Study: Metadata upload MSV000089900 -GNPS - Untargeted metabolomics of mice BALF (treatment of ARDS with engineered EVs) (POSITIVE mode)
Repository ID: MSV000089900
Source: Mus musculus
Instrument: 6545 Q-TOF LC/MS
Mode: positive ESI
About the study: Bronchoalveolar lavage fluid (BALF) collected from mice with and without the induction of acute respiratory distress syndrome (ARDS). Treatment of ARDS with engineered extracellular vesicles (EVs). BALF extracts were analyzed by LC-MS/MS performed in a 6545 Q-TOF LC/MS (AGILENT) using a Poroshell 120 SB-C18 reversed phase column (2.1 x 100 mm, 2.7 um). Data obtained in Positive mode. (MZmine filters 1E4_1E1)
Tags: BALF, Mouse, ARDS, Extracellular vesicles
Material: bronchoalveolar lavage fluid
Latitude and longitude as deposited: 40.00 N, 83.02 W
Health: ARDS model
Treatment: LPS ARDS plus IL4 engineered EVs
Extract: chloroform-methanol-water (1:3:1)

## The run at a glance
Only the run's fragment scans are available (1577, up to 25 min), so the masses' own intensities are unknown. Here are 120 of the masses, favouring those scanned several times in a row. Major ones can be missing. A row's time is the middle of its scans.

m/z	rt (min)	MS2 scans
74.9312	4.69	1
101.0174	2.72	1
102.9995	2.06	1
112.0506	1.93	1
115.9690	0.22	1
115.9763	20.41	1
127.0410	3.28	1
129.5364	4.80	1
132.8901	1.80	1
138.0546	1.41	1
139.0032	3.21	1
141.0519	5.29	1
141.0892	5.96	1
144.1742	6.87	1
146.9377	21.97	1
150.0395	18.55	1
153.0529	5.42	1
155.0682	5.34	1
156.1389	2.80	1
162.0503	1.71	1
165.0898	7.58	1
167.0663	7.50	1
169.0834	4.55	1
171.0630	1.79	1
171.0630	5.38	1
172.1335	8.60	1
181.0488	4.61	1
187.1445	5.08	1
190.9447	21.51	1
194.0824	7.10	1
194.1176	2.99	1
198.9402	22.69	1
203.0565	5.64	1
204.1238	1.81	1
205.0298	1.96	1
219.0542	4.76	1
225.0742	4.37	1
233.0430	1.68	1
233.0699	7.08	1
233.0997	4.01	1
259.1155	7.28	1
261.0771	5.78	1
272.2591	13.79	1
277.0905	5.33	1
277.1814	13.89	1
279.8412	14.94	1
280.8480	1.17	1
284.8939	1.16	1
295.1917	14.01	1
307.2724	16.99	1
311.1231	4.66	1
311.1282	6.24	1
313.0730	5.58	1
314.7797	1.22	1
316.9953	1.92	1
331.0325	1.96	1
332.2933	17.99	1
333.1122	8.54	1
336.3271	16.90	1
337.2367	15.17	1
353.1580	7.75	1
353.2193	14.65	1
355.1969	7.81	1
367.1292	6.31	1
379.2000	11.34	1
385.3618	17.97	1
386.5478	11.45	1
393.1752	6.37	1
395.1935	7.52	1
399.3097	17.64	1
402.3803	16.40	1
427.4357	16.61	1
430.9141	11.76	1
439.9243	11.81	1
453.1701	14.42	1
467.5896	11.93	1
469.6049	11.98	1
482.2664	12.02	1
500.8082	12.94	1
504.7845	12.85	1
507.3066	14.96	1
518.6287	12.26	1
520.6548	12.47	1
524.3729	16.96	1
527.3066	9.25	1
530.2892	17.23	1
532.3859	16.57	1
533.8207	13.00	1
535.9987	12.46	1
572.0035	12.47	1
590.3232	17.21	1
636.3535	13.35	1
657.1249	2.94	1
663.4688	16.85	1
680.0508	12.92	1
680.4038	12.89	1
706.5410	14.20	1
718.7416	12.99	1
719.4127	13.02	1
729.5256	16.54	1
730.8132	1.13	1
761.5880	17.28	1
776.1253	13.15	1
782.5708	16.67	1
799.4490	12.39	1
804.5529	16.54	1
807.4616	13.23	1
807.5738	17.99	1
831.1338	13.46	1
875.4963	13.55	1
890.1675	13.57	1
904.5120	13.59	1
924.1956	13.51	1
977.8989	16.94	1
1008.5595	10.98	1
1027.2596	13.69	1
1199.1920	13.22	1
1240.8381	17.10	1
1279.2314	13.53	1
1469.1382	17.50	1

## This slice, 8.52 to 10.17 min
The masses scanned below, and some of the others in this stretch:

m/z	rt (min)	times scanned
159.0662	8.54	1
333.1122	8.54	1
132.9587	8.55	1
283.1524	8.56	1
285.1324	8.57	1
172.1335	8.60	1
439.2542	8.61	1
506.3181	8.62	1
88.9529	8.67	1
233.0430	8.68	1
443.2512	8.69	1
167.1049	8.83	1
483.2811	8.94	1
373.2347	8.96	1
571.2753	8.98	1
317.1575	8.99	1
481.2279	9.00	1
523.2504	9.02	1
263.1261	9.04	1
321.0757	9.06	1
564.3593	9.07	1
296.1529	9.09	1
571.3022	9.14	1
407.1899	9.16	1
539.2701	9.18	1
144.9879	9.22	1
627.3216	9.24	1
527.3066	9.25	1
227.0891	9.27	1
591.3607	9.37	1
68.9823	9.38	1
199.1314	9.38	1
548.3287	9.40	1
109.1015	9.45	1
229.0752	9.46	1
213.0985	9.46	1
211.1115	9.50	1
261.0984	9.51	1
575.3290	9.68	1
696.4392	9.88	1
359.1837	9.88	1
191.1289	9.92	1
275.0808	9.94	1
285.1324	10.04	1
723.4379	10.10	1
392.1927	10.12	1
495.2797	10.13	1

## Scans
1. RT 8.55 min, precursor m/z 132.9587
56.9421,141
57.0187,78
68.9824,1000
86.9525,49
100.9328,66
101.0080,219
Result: Reads as inorganic or metal-containing ion.

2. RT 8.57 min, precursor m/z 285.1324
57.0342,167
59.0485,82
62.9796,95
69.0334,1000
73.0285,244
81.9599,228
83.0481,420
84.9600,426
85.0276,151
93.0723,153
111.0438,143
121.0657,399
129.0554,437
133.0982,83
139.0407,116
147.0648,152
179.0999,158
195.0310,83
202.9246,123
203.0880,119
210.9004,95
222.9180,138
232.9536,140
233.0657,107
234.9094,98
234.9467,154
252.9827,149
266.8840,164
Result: Tentative composition C14H21O6+. This scan alone may not settle the call.

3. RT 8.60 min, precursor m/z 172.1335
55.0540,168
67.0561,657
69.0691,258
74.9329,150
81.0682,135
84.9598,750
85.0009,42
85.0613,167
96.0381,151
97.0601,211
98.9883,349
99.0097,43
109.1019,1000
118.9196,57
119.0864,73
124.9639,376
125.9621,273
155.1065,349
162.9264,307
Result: Fragment formulas: 155.1065 C9H15O2+, 109.1019 C8H13+, 81.0682 C6H9+, 69.0691 C5H9+, 67.0561 C5H7+, 55.0540 C4H7+. The ion is C9H18NO2+. Some main peaks are unassigned, so the spectrum may be mixed.

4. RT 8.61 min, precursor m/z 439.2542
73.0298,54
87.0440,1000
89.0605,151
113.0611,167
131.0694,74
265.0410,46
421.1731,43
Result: Peaks explained: 113.0611 C6H9O2+, 89.0605 C4H9O2+, 87.0440 C4H7O2+. Ion C20H39O10+, likely [M+H]+ of C20H38O10; structure open.
Candidates for C20H38O10 [M+H]+, with the chance of each:
C=C(C)C(=O)OCCOCCOCCOCCOCCOCCOCCOCCO 8%
C=COCCOCCOCCOCCOCCOCCOCCOCCOC(C)=O 6%
CC(=O)OCCOCCOCCOCCOCCOCCOCC1COC(C)(C)O1 (in silico) 4%
none of these 82%

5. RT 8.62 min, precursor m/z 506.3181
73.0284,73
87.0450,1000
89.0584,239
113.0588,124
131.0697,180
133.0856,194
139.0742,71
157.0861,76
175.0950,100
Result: Fragment formulas: 175.0950 C8H15O4+, 133.0856 C6H13O3+, 131.0697 C6H11O3+, 113.0588 C6H9O2+, 89.0584 C4H9O2+, 87.0450 C4H7O2+. Tentative composition C21H48NO12+. Likely class: Organooxygen compounds.
Candidates for C21H44O12 [M+NH4]+, with the chance of each:
OCCOCCOCC(COCCOCCO)(COCCOCCO)COCCOCCO 10%
COC(O)COCCOCCOCCOCCOCCOCCOCCOCCOCCO 5%
none of these 85%

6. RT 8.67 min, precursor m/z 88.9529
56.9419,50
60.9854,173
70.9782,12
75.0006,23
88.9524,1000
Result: Reads as inorganic or metal-containing ion. This scan alone may not settle the call.

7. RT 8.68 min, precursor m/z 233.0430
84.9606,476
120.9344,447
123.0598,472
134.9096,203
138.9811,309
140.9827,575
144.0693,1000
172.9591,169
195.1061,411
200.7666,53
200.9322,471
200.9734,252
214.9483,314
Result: The ion is C10H10NaO5+. This ion alone may not settle the call. Some main peaks are unassigned, so the spectrum may be mixed.

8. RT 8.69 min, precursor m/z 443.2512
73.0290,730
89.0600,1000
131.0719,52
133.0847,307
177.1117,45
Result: Assigned product ions: 133.0847 C6H13O3+, 131.0719 C6H11O3+, 89.0600 C4H9O2+, 73.0290 C3H5O2+. Ion C19H39O11+, likely [M+H]+ of C19H38O11; structure open.
Candidates for C19H38O11 [M+H]+, with the chance of each:
O=COCCOCCOCCOCCOCCOCCOCCOCCOCCO (in silico) 17%
O=C(O)CCOCCOCCOCCOCCOCCOCCOCCOCCO 5%
none of these 78%

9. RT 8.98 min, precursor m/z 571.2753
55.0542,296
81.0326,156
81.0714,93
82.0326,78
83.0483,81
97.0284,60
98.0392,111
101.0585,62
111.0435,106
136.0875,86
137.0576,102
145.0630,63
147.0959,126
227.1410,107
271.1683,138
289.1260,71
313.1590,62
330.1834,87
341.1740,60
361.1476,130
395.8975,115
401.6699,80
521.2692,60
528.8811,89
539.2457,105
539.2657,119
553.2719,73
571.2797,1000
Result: Losses from the precursor: CH4O to 539.2457.

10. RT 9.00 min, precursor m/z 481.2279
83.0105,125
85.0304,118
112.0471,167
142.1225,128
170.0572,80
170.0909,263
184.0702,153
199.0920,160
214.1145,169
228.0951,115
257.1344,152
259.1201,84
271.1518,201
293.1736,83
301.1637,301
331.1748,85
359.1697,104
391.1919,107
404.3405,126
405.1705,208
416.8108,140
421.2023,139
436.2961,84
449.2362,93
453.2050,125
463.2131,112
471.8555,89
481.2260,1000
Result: Losses from the precursor: H2O to 463.2131, C2H4O2 to 421.2023, C6H12O6 to 301.1637.

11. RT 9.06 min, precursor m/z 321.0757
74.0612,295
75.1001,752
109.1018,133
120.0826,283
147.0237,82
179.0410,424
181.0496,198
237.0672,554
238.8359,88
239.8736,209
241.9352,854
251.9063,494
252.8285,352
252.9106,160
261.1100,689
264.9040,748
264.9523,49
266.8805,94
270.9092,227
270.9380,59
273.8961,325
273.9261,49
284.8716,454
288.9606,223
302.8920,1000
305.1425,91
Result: Not annotated.

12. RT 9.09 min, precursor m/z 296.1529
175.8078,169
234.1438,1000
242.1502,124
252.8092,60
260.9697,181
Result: Candidate ion formulas, none certain: C15H22NO5+ 0.10.

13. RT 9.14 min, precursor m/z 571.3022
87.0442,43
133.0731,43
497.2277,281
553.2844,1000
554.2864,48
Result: Candidate ion formulas, none certain: C29H44N2NaO8+ 0.09.

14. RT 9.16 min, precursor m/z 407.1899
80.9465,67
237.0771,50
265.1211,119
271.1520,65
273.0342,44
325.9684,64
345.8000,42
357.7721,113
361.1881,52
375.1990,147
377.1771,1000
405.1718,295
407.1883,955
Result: Losses from the precursor: CH2O to 377.1771.

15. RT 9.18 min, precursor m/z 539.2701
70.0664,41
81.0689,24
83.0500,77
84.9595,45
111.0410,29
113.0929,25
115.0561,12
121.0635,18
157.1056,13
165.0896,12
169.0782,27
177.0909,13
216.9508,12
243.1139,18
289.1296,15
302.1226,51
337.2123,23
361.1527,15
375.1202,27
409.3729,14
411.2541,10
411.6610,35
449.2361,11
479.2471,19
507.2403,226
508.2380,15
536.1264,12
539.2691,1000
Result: Losses from the precursor: CH4O to 507.2403.

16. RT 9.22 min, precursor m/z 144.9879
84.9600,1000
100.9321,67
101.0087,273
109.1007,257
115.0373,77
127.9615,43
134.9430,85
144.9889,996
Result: Reads as inorganic or metal-containing ion.

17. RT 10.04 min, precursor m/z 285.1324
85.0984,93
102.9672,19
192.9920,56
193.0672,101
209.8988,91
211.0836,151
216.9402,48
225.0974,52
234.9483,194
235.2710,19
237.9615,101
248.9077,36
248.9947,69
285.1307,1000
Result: The ion is C12H22NaO6+. This ion alone may not settle the call.

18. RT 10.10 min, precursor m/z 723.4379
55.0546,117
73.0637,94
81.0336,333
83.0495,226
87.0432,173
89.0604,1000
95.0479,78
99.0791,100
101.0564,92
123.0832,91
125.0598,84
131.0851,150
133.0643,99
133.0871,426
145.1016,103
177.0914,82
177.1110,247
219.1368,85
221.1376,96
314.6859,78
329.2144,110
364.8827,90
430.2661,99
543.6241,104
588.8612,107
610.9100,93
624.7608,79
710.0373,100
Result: Likely HO-PEG16-OH, OCCOCCOCCOCCOCCOCCOCCOCCOCCOCCOCCOCCOCCOCCOCCOCCO (C32H66O17, [M+H]+).
Candidates for C32H66O17 [M+H]+, with the chance of each:
HO-PEG16-OH, OCCOCCOCCOCCOCCOCCOCCOCCOCCOCCOCCOCCOCCOCCOCCOCCO 83%
none of these 17%

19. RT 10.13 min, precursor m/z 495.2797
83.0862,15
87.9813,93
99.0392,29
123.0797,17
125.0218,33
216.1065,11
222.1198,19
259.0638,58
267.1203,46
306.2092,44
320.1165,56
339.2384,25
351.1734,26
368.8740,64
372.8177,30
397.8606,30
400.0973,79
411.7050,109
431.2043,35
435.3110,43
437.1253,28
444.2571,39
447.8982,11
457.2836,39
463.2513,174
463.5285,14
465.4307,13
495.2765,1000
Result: Losses from the precursor: CH4O to 463.2513.

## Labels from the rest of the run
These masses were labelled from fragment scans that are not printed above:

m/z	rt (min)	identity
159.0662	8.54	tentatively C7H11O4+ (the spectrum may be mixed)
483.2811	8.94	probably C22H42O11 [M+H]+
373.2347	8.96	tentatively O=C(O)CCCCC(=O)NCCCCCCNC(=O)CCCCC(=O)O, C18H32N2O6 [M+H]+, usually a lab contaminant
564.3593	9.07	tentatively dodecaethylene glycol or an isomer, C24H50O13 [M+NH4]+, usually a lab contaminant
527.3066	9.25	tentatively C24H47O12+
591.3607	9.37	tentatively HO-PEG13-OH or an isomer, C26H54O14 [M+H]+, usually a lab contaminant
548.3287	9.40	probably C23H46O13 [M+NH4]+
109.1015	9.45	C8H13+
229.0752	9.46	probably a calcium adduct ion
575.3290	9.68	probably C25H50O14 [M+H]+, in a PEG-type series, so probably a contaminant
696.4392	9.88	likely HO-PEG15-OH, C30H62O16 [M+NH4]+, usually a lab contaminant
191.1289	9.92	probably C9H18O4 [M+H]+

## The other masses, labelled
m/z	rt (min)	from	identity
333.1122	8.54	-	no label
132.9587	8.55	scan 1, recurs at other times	probably an inorganic or metal-containing ion (perhaps background, or a peak's tail)
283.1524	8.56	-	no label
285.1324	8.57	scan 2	tentatively C14H21O6+
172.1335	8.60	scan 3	probably C9H18NO2+ (the spectrum may be mixed)
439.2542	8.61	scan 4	probably C20H38O10 [M+H]+
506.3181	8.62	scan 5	tentatively C21H48NO12+
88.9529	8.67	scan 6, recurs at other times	probably an inorganic or metal-containing ion (perhaps background, or a peak's tail)
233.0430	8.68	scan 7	probably C10H10NaO5+ (the spectrum may be mixed)
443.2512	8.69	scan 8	probably C19H38O11 [M+H]+, in a PEG-type series, so probably a contaminant
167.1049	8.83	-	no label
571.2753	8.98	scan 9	no label
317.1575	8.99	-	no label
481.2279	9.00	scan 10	no label
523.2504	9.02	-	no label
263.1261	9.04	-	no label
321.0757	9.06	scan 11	no label
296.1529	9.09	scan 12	no label
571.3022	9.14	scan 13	no label
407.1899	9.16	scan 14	no label
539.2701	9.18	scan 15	no label
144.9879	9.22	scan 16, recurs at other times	probably an inorganic or metal-containing ion (perhaps background, or a peak's tail)
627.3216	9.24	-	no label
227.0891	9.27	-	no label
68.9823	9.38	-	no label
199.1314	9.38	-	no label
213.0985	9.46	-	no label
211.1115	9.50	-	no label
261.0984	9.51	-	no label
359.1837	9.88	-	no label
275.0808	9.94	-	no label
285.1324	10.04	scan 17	probably C12H22NaO6+
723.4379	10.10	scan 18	likely HO-PEG16-OH, C32H66O17 [M+H]+, usually a lab contaminant
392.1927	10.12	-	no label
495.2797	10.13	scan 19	no label